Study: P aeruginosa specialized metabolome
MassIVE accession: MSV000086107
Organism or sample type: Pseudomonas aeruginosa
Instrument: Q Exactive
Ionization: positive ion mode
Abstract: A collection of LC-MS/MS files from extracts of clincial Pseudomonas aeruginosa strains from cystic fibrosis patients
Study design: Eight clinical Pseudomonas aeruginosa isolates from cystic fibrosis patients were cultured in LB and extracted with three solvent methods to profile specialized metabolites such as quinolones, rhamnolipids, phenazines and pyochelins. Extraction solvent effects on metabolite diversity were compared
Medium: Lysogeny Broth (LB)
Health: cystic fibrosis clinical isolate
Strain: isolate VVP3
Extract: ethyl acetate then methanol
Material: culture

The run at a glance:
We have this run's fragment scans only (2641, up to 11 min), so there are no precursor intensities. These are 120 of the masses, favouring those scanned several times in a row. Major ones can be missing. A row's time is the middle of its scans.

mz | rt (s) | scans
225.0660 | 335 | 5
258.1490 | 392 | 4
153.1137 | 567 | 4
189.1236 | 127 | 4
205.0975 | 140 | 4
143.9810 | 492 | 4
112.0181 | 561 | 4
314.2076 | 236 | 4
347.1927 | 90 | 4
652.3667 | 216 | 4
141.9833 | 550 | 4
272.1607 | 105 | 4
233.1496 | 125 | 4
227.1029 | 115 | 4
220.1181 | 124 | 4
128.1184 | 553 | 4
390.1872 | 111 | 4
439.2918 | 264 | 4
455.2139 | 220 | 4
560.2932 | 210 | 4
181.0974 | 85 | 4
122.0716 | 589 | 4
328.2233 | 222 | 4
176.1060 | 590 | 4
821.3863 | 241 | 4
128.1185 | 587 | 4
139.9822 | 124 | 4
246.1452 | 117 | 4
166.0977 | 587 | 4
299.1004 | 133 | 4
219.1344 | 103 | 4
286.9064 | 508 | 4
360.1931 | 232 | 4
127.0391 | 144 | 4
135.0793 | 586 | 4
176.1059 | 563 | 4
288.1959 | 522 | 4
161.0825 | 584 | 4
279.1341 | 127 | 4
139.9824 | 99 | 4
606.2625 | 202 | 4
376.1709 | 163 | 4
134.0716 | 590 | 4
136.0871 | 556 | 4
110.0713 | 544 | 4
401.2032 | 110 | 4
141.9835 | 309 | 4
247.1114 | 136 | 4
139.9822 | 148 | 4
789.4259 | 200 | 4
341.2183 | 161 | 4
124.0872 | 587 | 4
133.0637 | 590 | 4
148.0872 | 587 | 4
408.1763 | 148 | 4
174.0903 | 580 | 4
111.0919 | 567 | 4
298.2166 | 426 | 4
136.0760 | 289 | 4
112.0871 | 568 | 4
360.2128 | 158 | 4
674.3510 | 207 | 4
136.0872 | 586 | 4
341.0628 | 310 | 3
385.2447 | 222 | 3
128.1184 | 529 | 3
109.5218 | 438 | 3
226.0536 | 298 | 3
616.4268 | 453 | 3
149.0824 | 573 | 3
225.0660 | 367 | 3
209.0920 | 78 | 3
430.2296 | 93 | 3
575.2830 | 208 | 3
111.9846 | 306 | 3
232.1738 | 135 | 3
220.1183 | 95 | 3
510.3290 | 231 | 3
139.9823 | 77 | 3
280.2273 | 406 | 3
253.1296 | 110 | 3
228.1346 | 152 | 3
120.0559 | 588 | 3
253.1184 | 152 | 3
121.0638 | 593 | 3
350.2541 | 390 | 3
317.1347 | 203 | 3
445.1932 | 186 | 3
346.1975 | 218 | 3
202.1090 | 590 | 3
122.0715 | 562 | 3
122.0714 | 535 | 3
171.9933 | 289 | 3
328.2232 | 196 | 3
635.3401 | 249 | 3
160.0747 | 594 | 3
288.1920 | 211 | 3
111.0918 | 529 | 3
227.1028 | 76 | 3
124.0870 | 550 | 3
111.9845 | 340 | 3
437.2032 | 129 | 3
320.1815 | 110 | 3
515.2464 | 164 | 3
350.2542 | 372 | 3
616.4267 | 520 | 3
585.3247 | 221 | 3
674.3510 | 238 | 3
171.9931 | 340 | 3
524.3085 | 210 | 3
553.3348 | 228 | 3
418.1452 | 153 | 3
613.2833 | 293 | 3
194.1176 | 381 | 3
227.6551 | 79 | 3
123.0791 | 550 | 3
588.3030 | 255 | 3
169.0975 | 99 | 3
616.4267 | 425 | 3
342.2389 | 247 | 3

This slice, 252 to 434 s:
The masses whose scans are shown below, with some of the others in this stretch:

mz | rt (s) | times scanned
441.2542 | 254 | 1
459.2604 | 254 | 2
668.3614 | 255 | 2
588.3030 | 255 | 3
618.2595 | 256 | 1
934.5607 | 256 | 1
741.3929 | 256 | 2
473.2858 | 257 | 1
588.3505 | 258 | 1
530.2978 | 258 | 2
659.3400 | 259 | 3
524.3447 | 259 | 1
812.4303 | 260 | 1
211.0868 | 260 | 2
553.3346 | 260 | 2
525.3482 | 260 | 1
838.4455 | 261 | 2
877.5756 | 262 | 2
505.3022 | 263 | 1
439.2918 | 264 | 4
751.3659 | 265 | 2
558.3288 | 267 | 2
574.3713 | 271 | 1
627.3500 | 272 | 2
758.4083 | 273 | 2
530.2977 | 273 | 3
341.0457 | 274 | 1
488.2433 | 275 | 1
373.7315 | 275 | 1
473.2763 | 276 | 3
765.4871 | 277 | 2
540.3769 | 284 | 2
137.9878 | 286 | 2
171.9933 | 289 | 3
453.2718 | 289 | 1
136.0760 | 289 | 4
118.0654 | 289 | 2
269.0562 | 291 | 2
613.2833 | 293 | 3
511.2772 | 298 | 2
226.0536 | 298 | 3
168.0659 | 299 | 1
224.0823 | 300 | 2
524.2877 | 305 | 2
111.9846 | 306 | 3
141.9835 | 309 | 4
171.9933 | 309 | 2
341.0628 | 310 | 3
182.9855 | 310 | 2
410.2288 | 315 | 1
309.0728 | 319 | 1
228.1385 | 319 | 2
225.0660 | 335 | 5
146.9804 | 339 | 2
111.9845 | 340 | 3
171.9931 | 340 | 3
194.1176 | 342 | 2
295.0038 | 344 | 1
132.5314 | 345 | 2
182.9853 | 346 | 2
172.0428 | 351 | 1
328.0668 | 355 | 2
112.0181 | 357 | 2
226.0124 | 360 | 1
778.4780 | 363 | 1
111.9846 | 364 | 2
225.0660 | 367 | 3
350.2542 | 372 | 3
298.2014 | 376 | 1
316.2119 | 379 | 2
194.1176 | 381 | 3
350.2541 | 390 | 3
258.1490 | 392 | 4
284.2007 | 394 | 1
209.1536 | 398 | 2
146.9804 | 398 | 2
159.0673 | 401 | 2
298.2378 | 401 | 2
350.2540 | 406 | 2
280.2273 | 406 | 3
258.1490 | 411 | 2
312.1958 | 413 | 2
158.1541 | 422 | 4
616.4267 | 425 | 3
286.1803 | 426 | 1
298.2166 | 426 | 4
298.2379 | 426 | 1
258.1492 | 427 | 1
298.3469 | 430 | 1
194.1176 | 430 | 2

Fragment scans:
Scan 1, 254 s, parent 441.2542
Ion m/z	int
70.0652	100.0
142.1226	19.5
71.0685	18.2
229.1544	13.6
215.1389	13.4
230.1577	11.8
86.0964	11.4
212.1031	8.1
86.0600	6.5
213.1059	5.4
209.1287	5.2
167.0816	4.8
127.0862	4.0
Fragments with one fitting formula: 142.1226 C8H16NO+, 86.0964 C5H12N+, 86.0600 C4H8NO+, 70.0652 C4H8N+. Often a marker: 70.0652 (proline immonium); isomers are possible. No confident formula. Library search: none.

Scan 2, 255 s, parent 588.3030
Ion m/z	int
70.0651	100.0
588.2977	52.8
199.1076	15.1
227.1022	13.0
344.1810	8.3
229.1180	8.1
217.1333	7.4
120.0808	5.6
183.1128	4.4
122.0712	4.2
Fragments with one fitting formula: 120.0808 C8H10N+, 70.0651 C4H8N+. Often a marker: 70.0651 (proline immonium); isomers are possible. No confident formula. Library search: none.

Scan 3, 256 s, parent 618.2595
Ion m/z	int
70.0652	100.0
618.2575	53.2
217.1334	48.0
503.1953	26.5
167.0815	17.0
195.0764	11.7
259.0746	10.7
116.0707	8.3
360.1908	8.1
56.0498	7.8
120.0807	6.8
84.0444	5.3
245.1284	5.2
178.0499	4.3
Ion C29H40N5O8S+, likely [M+H]+ of C29H39N5O8S; structure open.
Peak formulas, by exact mass:
  618.2575 C29H40N5O8S+ precursor
  503.1953 C24H31N4O6S+
  245.1284 C14H17N2O2+
  217.1334 C13H17N2O+
  195.0764 C9H11N2O3+
  178.0499 C9H8NO3+
  167.0815 C8H11N2O2+
  120.0807 C8H10N+
  116.0707 C5H10NO2+
  84.0444 C4H6NO+
  70.0652 C4H8N+
  56.0498 C3H6N+

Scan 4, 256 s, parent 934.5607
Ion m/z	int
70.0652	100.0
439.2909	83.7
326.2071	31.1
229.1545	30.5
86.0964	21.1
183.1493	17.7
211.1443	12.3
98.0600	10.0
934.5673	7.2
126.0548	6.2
Fragments with one fitting formula: 126.0548 C6H8NO2+, 98.0600 C5H8NO+, 86.0964 C5H12N+, 70.0652 C4H8N+. Often a marker: 86.0964 (leucine or isoleucine immonium), 70.0652 (proline immonium); isomers are possible. No confident formula. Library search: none.

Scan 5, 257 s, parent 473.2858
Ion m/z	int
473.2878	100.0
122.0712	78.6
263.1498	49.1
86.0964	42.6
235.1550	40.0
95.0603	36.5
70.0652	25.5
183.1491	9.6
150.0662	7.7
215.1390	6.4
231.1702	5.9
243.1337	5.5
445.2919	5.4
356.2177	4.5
Fragments with one fitting formula: 122.0712 C6H8N3+, 95.0603 C5H7N2+, 86.0964 C5H12N+, 70.0652 C4H8N+. Often a marker: 86.0964 (leucine or isoleucine immonium), 70.0652 (proline immonium); isomers are possible. No confident formula. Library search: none.

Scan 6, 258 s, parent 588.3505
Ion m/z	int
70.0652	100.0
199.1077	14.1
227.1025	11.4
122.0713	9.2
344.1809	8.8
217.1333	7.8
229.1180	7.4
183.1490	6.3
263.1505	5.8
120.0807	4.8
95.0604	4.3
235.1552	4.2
Ion C29H46N7O6+, likely [M+H]+ of C29H45N7O6; structure open.
Peak formulas, by exact mass:
  344.1809 C15H26N3O6+
  263.1505 C13H19N4O2+
  235.1552 C12H19N4O+
  229.1180 C10H17N2O4+
  227.1025 C10H15N2O4+
  217.1333 C13H17N2O+
  199.1077 C9H15N2O3+
  183.1490 C10H19N2O+
  122.0713 C6H8N3+
  120.0807 C8H10N+
  95.0604 C5H7N2+
  70.0652 C4H8N+

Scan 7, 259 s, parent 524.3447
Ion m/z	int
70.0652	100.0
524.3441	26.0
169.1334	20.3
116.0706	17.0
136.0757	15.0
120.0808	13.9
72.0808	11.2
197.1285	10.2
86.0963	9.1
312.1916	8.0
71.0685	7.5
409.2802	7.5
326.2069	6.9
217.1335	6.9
[M+H]+ of C26H45N5O6; a weak lead is CC(C)CC(NC(=O)C(N)C(C)C)C(=O)N1CCCC1C(=O)NC(C(=O)N1CCCC1C(=O)O)C(C)C or something close to it.
Structure candidates for C26H45N5O6 [M+H]+, most likely first:
  CC(C)CC(NC(=O)C(N)C(C)C)C(=O)N1CCCC1C(=O)NC(C(=O)N1CCCC1C(=O)O)C(C)C: 16%
  none of these: 84%
Peak formulas, by exact mass:
  524.3441 C26H46N5O6+ precursor
  409.2802 C21H37N4O4+
  326.2069 C16H28N3O4+
  312.1916 C15H26N3O4+
  217.1335 C13H17N2O+
  197.1285 C10H17N2O2+
  169.1334 C9H17N2O+
  136.0757 C8H10NO+
  120.0808 C8H10N+
  116.0706 C5H10NO2+
  86.0963 C5H12N+
  72.0808 C4H10N+
  70.0652 C4H8N+

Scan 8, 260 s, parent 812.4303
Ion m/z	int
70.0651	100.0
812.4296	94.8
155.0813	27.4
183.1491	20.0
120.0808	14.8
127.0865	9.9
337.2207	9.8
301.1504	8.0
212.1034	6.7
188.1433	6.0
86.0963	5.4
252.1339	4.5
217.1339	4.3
Fragments with one fitting formula: 127.0865 C6H11N2O+, 120.0808 C8H10N+, 86.0963 C5H12N+, 70.0651 C4H8N+. Often a marker: 70.0651 (proline immonium); isomers are possible. No confident formula. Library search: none.

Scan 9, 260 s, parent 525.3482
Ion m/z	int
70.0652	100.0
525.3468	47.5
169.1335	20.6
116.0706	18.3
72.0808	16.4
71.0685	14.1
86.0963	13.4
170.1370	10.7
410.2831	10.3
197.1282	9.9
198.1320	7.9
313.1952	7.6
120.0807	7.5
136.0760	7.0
[M+H]+ of C26H45N5O6; a weak lead is CC(C)CC(NC(=O)C(N)C(C)C)C(=O)N1CCCC1C(=O)NC(C(=O)N1CCCC1C(=O)O)C(C)C or something close to it. What was isolated is the M+1 isotope of that ion.

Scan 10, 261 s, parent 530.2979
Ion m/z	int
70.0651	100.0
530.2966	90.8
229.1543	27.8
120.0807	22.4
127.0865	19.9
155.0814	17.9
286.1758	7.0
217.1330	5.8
[M+H]+ of C27H39N5O6; a weak lead is CCC(C)C(NC(=O)C1CCCN1C(=O)CNC(=O)C1CCCN1C(=O)C(N)Cc1ccccc1)C(=O)O or something close to it.
Structure candidates for C27H39N5O6 [M+H]+, most likely first:
  CCC(C)C(NC(=O)C1CCCN1C(=O)CNC(=O)C1CCCN1C(=O)C(N)Cc1ccccc1)C(=O)O: 40%
  CC(C)CC(NC(=O)C1CCCN1C(=O)CNC(=O)C1CCCN1C(=O)C(N)Cc1ccccc1)C(=O)O (in silico): 4%
  none of these: 56%
Peak formulas, by exact mass:
  530.2966 C27H40N5O6+ precursor
  286.1758 C13H24N3O4+
  229.1543 C11H21N2O3+
  217.1330 C13H17N2O+
  155.0814 C7H11N2O2+
  127.0865 C6H11N2O+
  120.0807 C8H10N+
  70.0651 C4H8N+

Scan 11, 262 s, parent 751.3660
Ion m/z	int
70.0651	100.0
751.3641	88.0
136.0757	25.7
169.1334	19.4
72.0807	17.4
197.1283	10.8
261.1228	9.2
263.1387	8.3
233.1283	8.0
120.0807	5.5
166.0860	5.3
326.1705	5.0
[M+H]+ of C38H50N6O10; a weak lead is CC(C)C(NC(=O)C1CCCN1C(=O)C(N)Cc1ccc(O)cc1)C(=O)NC(CCC(=O)O)C(=O)N1CCCC1C(=O)NC(Cc1ccccc1)C(=O)O or something close to it.
Peak formulas, by exact mass:
  751.3641 C38H51N6O10+ precursor
  326.1705 C15H24N3O5+
  263.1387 C14H19N2O3+
  261.1228 C14H17N2O3+
  233.1283 C13H17N2O2+
  197.1283 C10H17N2O2+
  169.1334 C9H17N2O+
  166.0860 C9H12NO2+
  136.0757 C8H10NO+
  120.0807 C8H10N+
  72.0807 C4H10N+
  70.0651 C4H8N+

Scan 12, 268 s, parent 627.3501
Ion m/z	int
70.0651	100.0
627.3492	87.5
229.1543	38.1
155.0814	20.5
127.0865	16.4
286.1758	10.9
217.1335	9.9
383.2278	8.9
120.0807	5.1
Likely Isoleucine, L-prolyl-phenylalanyl-prolylglycyl-prolyl-, CCC(C)C(NC(=O)C1CCCN1C(=O)CNC(=O)C1CCCN1C(=O)C(Cc1ccccc1)NC(=O)C1CCCN1)C(=O)O or a close isomer (C32H46N6O7, [M+H]+).
Peak formulas, by exact mass:
  627.3492 C32H47N6O7+ precursor
  383.2278 C18H31N4O5+
  286.1758 C13H24N3O4+
  229.1543 C11H21N2O3+
  217.1335 C13H17N2O+
  155.0814 C7H11N2O2+
  127.0865 C6H11N2O+
  120.0807 C8H10N+
  70.0651 C4H8N+

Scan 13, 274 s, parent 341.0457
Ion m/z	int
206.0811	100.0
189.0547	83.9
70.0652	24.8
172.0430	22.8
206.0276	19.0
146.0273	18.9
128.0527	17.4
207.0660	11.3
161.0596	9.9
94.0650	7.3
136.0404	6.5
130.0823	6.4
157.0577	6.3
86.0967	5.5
Fragments with one fitting formula: 94.0650 C6H8N+, 86.0967 C5H12N+, 70.0652 C4H8N+. Often a marker: 70.0652 (proline immonium); isomers are possible. No confident formula. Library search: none.

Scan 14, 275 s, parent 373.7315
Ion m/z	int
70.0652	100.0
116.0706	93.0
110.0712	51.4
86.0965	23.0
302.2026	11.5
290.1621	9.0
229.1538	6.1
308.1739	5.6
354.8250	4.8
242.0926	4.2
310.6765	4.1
Fragments with one fitting formula: 116.0706 C5H10NO2+, 110.0712 C5H8N3+, 86.0965 C5H12N+, 70.0652 C4H8N+. Often a marker: 110.0712 (histidine immonium), 86.0965 (leucine or isoleucine immonium), 70.0652 (proline immonium); isomers are possible. No confident formula. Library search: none.

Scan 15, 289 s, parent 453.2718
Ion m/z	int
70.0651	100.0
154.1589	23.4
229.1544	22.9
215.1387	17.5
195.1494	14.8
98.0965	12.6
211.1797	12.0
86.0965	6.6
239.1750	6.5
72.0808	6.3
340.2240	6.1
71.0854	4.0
Ion C22H37N4O6+, likely [M+H]+ of C22H36N4O6; structure open. A better scan would help confirm this.
Peak formulas, by exact mass:
  340.2240 C17H30N3O4+
  239.1750 C13H23N2O2+
  229.1544 C11H21N2O3+
  215.1387 C10H19N2O3+
  211.1797 C12H23N2O+
  195.1494 C11H19N2O+
  154.1589 C10H20N+
  98.0965 C6H12N+
  86.0965 C5H12N+
  72.0808 C4H10N+
  71.0854 C5H11+
  70.0651 C4H8N+

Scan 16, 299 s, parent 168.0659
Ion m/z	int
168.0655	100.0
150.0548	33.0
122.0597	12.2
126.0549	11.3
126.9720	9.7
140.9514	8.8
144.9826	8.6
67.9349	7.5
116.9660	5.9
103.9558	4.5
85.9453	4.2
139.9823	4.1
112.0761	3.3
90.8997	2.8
Ion C8H10NO3+, likely [M+H]+ of C8H9NO3; structure open.
Peak formulas, by exact mass:
  168.0655 C8H10NO3+ precursor
  150.0548 C8H8NO2+ (H2O lost)
  126.0549 C6H8NO2+ (C2H2O lost)
  122.0597 C7H8NO+ (CH2O2 lost)
  112.0761 C6H10NO+ (C2O2 lost)

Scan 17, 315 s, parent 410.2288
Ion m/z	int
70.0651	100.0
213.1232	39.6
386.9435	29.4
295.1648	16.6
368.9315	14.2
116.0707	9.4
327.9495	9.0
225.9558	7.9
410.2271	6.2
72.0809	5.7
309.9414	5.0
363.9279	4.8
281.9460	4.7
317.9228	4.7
Fragments with one fitting formula: 116.0707 C5H10NO2+, 72.0809 C4H10N+, 70.0651 C4H8N+. Often a marker: 70.0651 (proline immonium); isomers are possible. Tentative formulas, best first: C20H32N3O6+, score 0.21. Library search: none.

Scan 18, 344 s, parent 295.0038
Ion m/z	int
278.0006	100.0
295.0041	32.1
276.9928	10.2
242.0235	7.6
Tentative composition C13H9Cl2N2O2+.
Structure candidates for C13H8Cl2N2O2 [M+H]+, most likely first:
  1,3-dichloro-7-nitro-9H-fluoren-2-amine, Nc1c(Cl)cc2c(c1Cl)Cc1cc([N+](=O)[O-])ccc1-2: 12%
  [O-][N+]1=Nc2cc(Cl)ccc2C(O)c2ccc(Cl)cc21: 3%
  none of these: 85%
Peak formulas, by exact mass:
  295.0041 C13H9Cl2N2O2+ precursor
  278.0006 C13H8Cl2N2O+•
  276.9928 C13H7Cl2N2O+ (H2O lost)

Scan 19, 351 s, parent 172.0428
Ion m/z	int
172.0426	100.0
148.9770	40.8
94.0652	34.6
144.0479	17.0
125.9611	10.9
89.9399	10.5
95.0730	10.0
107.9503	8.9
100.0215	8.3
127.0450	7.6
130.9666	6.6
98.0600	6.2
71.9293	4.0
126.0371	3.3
Ion formula C7H10NO2S+; adduct and structure open.
Peak formulas, by exact mass:
  172.0426 C7H10NO2S+ precursor
  144.0479 C6H10NOS+ (CO lost)
  126.0371 C6H8NS+ (CH2O2 lost)
  100.0215 C4H6NS+ (C3H4O2 lost)
  98.0600 C5H8NO+ (C2H2OS lost)
  94.0652 C6H8N+ (CH2O2S lost)

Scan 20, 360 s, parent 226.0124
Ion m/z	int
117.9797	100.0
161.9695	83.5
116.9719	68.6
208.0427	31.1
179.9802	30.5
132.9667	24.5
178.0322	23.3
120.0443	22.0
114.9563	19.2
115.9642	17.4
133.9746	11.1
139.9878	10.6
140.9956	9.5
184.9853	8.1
Likely inorganic or metal-containing ion.

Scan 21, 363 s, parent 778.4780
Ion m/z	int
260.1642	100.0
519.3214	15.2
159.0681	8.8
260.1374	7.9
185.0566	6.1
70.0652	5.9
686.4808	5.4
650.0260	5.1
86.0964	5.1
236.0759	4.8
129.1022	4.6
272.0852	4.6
Fragments with one fitting formula: 86.0964 C5H12N+, 70.0652 C4H8N+. No confident formula. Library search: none.

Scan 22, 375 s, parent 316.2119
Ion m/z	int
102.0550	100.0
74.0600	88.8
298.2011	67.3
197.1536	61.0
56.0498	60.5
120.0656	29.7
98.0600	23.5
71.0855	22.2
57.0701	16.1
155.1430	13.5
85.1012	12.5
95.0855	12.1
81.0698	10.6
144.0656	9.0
[M+H]+ of C16H29NO5; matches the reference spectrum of CCCCCCCCCC(=O)CC(=O)NC(CCO)C(=O)O.
Peak formulas, by exact mass:
  298.2011 C16H28NO4+ (H2O lost)
  197.1536 C12H21O2+
  155.1430 C10H19O+
  144.0656 C6H10NO3+
  120.0656 C4H10NO3+
  102.0550 C4H8NO2+
  98.0600 C5H8NO+
  95.0855 C7H11+
  85.1012 C6H13+
  81.0698 C6H9+
  74.0600 C3H8NO+
  71.0855 C5H11+
  57.0701 C4H9+
  56.0498 C3H6N+

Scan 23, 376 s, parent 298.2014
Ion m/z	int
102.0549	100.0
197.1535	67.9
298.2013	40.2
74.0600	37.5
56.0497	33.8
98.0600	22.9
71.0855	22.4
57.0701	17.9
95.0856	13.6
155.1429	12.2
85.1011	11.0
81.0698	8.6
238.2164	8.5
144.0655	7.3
Elutes with scan 22, and the two masses fit one molecule, C16H29NO5, as [M+H]+ there and [M+H-H2O]+ here. Without that clue: [M+H]+ of 3-oxo-C12 homoserine lactone (C16H27NO4); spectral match. CCCCCCCCCC(=O)CC(=O)NC1CCOC1=O.
Peak formulas, by exact mass:
  298.2013 C16H28NO4+ precursor
  197.1535 C12H21O2+
  155.1429 C10H19O+
  102.0549 C4H8NO2+
  98.0600 C5H8NO+
  95.0856 C7H11+
  85.1011 C6H13+
  81.0698 C6H9+
  74.0600 C3H8NO+
  71.0855 C5H11+
  57.0701 C4H9+
  56.0497 C3H6N+

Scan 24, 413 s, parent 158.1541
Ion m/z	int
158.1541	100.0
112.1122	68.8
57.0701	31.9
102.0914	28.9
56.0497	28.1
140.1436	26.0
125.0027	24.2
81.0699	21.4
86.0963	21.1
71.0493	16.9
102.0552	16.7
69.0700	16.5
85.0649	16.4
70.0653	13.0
Ion C9H20NO+, likely [M+H]+ of C9H19NO; structure open.
Peak formulas, by exact mass:
  158.1541 C9H20NO+ precursor
  140.1436 C9H18N+ (H2O lost)
  112.1122 C7H14N+ (C2H6O lost)
  102.0914 C5H12NO+ (C4H8 lost)
  86.0963 C5H12N+ (C4H8O lost)
  85.0649 C5H9O+ (C4H11N lost)
  81.0699 C6H9+
  71.0493 C4H7O+ (C5H13N lost)
  70.0653 C4H8N+ (C5H12O lost)
  69.0700 C5H9+ (C4H11NO lost)
  57.0701 C4H9+
  56.0497 C3H6N+

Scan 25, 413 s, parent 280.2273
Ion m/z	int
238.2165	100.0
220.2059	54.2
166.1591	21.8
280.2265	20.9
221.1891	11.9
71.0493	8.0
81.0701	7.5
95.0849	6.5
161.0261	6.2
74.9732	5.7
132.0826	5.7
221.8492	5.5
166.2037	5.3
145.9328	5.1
Ion formula C17H30NO2+; adduct and structure open.
Peak formulas, by exact mass:
  280.2265 C17H30NO2+ precursor
  238.2165 C15H28NO+ (C2H2O lost)
  221.1891 C15H25O+ (C2H5NO lost)
  220.2059 C15H26N+ (C2H4O2 lost)
  166.1591 C11H20N+
  95.0849 C7H11+
  81.0701 C6H9+
  71.0493 C4H7O+

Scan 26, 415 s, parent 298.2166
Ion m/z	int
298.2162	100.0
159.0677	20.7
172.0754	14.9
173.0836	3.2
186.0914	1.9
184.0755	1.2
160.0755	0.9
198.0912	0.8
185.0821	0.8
[M+H]+ of C20H27NO; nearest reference CCCCCCCCC=CCc1cc(=O)c2ccccc2[nH]1, or a close isomer. Branching and double-bond position are not determined by this spectrum.
Peak formulas, by exact mass:
  298.2162 C20H28NO+ precursor
  198.0912 C13H12NO+
  186.0914 C12H12NO+
  184.0755 C12H10NO+
  173.0836 C11H11NO+•
  172.0754 C11H10NO+
  160.0755 C10H10NO+
  159.0677 C10H9NO+•

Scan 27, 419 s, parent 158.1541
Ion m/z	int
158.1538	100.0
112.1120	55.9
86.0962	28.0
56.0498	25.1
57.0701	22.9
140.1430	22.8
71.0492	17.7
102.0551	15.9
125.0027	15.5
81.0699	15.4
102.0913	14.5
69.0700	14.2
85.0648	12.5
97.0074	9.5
Ion C9H20NO+, likely [M+H]+ of C9H19NO; structure open.
Peak formulas, by exact mass:
  158.1538 C9H20NO+ precursor
  140.1430 C9H18N+ (H2O lost)
  112.1120 C7H14N+ (C2H6O lost)
  102.0913 C5H12NO+ (C4H8 lost)
  86.0962 C5H12N+ (C4H8O lost)
  85.0648 C5H9O+ (C4H11N lost)
  81.0699 C6H9+
  71.0492 C4H7O+ (C5H13N lost)
  69.0700 C5H9+ (C4H11NO lost)
  57.0701 C4H9+
  56.0498 C3H6N+

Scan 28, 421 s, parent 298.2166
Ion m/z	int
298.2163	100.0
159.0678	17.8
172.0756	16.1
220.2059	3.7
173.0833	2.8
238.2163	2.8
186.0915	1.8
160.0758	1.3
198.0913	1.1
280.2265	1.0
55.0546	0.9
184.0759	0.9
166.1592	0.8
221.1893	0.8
Ion C20H28NO+, likely [M+H]+ of C20H27NO; structure open.
Structure candidates for C20H27NO [M+H]+, most likely first:
  CCCCCC=CCCCCc1cc(=O)c2ccccc2[nH]1 (in silico): 10%
  none of these: 90%
Peak formulas, by exact mass:
  298.2163 C20H28NO+ precursor
  221.1893 C15H25O+ (C5H3N lost)
  198.0913 C13H12NO+
  186.0915 C12H12NO+
  184.0759 C12H10NO+
  173.0833 C11H11NO+•
  172.0756 C11H10NO+
  166.1592 C11H20N+
  160.0758 C10H10NO+
  159.0678 C10H9NO+•
  55.0546 C4H7+

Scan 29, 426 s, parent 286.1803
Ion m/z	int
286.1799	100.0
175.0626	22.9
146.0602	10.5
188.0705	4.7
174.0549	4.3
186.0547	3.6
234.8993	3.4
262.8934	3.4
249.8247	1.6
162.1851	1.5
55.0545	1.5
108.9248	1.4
Ion C18H24NO2+, likely [M+H]+ of C18H23NO2; structure open.
Structure candidates for C18H23NO2 [M+H]+, most likely first:
  1-hydroxy-2-(non-1-en-1-yl)quinolin-4-one, CCCCCCCC=Cc1cc(=O)c2ccccc2n1O: 25%
  CCCCCCCC=Cc1[nH]c2ccccc2c(=O)c1O (in silico): 9%
  none of these: 66%
Peak formulas, by exact mass:
  286.1799 C18H24NO2+ precursor
  188.0705 C11H10NO2+ (C7H14 lost)
  186.0547 C11H8NO2+
  175.0626 C10H9NO2+•
  174.0549 C10H8NO2+
  146.0602 C9H8NO+
  55.0545 C4H7+

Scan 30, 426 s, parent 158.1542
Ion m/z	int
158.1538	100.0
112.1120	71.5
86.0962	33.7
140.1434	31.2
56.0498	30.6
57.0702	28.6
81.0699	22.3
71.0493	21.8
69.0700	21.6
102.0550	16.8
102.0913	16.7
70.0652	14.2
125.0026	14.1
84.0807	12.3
Ion C9H20NO+, likely [M+H]+ of C9H19NO; structure open.
Peak formulas, by exact mass:
  158.1538 C9H20NO+ precursor
  140.1434 C9H18N+ (H2O lost)
  112.1120 C7H14N+ (C2H6O lost)
  102.0913 C5H12NO+ (C4H8 lost)
  86.0962 C5H12N+ (C4H8O lost)
  84.0807 C5H10N+ (C4H10O lost)
  81.0699 C6H9+
  71.0493 C4H7O+ (C5H13N lost)
  70.0652 C4H8N+ (C5H12O lost)
  69.0700 C5H9+ (C4H11NO lost)
  57.0702 C4H9+
  56.0498 C3H6N+

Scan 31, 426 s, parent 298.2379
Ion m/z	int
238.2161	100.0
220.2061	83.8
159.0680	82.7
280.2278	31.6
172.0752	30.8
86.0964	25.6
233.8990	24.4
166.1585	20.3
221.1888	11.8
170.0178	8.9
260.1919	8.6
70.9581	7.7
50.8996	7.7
Ion formula C17H32NO3+; adduct and structure open.
Peak formulas, by exact mass:
  280.2278 C17H30NO2+ (H2O lost)
  238.2161 C15H28NO+ (C2H4O2 lost)
  220.2061 C15H26N+ (C2H6O3 lost)
  166.1585 C11H20N+
  86.0964 C5H12N+

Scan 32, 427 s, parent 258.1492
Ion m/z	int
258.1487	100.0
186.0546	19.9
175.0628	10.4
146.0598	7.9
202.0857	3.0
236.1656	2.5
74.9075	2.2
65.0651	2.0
Ion C16H20NO2+, likely [M+H]+ of C16H19NO2; structure open.
Structure candidates for C16H19NO2 [M+H]+, most likely first:
  CCCCCC=Cc1[nH]c2ccccc2c(=O)c1O (in silico): 11%
  3-[(E)-hept-2-enyl]-1-hydroxyquinolin-4-one, CCCCC=CCc1cn(O)c2ccccc2c1=O: 10%
  none of these: 79%
Peak formulas, by exact mass:
  258.1487 C16H20NO2+ precursor
  202.0857 C12H12NO2+ (C4H8 lost)
  186.0546 C11H8NO2+ (C5H12 lost)
  175.0628 C10H9NO2+•
  146.0598 C9H8NO+

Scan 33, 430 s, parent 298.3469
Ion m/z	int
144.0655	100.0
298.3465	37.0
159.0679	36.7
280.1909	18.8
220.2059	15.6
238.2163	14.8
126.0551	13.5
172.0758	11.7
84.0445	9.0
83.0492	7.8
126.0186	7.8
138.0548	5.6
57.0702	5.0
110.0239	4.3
Tentative composition C20H44N+. Much of the strong signal is not assigned to this ion.

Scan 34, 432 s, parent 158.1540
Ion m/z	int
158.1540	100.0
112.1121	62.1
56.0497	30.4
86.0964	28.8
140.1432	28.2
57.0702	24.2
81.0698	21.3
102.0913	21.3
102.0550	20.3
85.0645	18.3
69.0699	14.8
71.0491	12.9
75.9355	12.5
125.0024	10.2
Ion C9H20NO+, likely [M+H]+ of C9H19NO; structure open.
Peak formulas, by exact mass:
  158.1540 C9H20NO+ precursor
  140.1432 C9H18N+ (H2O lost)
  112.1121 C7H14N+ (C2H6O lost)
  102.0913 C5H12NO+ (C4H8 lost)
  86.0964 C5H12N+ (C4H8O lost)
  85.0645 C5H9O+ (C4H11N lost)
  81.0698 C6H9+
  71.0491 C4H7O+ (C5H13N lost)
  69.0699 C5H9+ (C4H11NO lost)
  57.0702 C4H9+
  56.0497 C3H6N+

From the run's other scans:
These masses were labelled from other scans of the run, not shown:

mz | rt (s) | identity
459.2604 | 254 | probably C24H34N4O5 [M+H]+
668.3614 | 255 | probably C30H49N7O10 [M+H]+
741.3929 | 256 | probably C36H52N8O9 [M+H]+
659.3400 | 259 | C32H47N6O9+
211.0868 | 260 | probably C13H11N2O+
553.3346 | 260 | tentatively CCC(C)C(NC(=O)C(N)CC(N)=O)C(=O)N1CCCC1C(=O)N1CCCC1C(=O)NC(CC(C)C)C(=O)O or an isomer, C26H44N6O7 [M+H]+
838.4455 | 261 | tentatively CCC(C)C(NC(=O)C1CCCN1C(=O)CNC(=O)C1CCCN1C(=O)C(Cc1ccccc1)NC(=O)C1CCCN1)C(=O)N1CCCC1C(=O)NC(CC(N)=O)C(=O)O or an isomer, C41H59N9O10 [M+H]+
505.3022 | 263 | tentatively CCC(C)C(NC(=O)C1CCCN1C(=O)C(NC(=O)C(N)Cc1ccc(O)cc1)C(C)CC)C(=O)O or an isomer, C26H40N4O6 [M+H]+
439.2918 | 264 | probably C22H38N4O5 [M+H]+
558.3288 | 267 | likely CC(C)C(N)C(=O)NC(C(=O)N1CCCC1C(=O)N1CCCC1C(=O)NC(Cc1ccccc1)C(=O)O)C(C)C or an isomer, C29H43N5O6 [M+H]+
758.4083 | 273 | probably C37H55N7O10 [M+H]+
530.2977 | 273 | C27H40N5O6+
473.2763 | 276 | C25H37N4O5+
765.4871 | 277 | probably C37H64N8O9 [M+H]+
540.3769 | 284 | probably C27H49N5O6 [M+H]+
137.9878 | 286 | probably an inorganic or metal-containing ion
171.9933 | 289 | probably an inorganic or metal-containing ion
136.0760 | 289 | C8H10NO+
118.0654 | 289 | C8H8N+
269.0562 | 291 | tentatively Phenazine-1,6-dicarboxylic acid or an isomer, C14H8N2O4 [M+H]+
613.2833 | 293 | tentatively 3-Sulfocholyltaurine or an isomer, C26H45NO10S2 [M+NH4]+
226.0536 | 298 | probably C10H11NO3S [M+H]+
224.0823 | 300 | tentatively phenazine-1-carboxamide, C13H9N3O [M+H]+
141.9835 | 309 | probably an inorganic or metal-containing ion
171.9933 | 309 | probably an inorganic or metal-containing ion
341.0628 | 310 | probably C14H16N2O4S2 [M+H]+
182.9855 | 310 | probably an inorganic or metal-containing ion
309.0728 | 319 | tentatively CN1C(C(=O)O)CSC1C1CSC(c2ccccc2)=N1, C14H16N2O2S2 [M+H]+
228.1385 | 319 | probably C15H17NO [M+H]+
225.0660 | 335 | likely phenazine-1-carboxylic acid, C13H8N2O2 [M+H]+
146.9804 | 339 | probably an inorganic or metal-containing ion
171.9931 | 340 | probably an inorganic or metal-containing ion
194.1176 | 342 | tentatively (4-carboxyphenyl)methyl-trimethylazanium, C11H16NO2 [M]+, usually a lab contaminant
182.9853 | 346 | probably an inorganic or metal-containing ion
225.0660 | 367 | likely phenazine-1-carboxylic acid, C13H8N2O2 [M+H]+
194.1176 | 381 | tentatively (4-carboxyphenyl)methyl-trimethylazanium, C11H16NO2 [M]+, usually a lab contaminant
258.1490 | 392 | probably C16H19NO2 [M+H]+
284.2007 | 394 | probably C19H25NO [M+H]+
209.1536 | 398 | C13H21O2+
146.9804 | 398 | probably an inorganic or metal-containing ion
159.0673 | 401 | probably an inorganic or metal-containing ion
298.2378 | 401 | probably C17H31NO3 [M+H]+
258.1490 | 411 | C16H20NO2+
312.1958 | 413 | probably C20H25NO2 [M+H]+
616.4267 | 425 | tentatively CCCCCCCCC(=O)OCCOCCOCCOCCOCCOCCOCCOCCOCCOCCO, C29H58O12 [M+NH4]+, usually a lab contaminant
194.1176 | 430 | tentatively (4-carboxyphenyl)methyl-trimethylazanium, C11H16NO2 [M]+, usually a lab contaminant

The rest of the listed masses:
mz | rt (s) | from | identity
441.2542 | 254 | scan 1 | unlabelled
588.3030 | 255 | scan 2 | unlabelled
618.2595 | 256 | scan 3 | probably C29H39N5O8S [M+H]+
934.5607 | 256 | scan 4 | unlabelled
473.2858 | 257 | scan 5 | unlabelled
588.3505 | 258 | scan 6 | probably C29H45N7O6 [M+H]+
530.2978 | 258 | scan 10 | tentatively CCC(C)C(NC(=O)C1CCCN1C(=O)CNC(=O)C1CCCN1C(=O)C(N)Cc1ccccc1)C(=O)O or an isomer, C27H39N5O6 [M+H]+
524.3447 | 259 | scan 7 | tentatively CC(C)CC(NC(=O)C(N)C(C)C)C(=O)N1CCCC1C(=O)NC(C(=O)N1CCCC1C(=O)O)C(C)C or an isomer, C26H45N5O6 [M+H]+
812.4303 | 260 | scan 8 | unlabelled
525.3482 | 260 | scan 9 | perhaps an isotope peak of C26H46N5O6+
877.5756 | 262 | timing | probably [2M+H]+ of the molecule that gives 439.2918 (C22H38N4O5)
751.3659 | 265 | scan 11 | tentatively CC(C)C(NC(=O)C1CCCN1C(=O)C(N)Cc1ccc(O)cc1)C(=O)NC(CCC(=O)O)C(=O)N1CCCC1C(=O)NC(Cc1ccccc1)C(=O)O or an isomer, C38H50N6O10 [M+H]+
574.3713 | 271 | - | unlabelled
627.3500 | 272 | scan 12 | likely Isoleucine, L-prolyl-phenylalanyl-prolylglycyl-prolyl- or an isomer, C32H46N6O7 [M+H]+
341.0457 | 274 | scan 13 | unlabelled
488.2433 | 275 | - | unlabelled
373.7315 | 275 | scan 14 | unlabelled
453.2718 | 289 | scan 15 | probably C22H36N4O6 [M+H]+
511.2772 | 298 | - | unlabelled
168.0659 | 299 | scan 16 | probably C8H9NO3 [M+H]+
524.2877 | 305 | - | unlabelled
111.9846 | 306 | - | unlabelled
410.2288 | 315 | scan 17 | unlabelled
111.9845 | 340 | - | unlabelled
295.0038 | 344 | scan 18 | tentatively C13H9Cl2N2O2+
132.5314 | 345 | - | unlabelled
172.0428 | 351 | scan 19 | C7H10NO2S+
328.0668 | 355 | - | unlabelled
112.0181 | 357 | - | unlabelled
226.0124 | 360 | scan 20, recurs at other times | probably an inorganic or metal-containing ion (perhaps background, or a peak's tail)
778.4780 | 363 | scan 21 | unlabelled
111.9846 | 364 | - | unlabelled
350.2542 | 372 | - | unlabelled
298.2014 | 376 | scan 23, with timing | putatively 3-oxo-C12 homoserine lactone, C16H27NO4 [M+H]+, though it may just be [M+H-H2O]+ of the molecule that gives 316.2119 (putatively CCCCCCCCCC(=O)CC(=O)NC(CCO)C(=O)O)
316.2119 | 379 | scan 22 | putatively CCCCCCCCCC(=O)CC(=O)NC(CCO)C(=O)O, C16H29NO5 [M+H]+
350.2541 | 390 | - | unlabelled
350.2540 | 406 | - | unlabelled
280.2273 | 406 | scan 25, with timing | probably [M+H-H2O]+ of the molecule that gives 298.2378 (C17H31NO3)
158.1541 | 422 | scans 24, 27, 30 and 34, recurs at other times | probably C9H19NO [M+H]+ (perhaps background, or a peak's tail)
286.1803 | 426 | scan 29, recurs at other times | probably C18H23NO2 [M+H]+ (perhaps background, or a peak's tail)
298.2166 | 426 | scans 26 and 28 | tentatively CCCCCCCCC=CCc1cc(=O)c2ccccc2[nH]1 or an isomer, C20H27NO [M+H]+
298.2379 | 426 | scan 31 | C17H32NO3+
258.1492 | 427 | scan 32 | probably C16H19NO2 [M+H]+
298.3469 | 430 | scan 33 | tentatively C20H44N+ (the spectrum may be mixed)

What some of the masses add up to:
- At 264 s, 2 masses probably come from one molecule, C22H38N4O5: 439.2918 [M+H]+ and 877.5756 [2M+H]+.
- At 401 s, 2 masses probably come from one molecule, C17H31NO3: 298.2378 [M+H]+ and 280.2273 [M+H-H2O]+.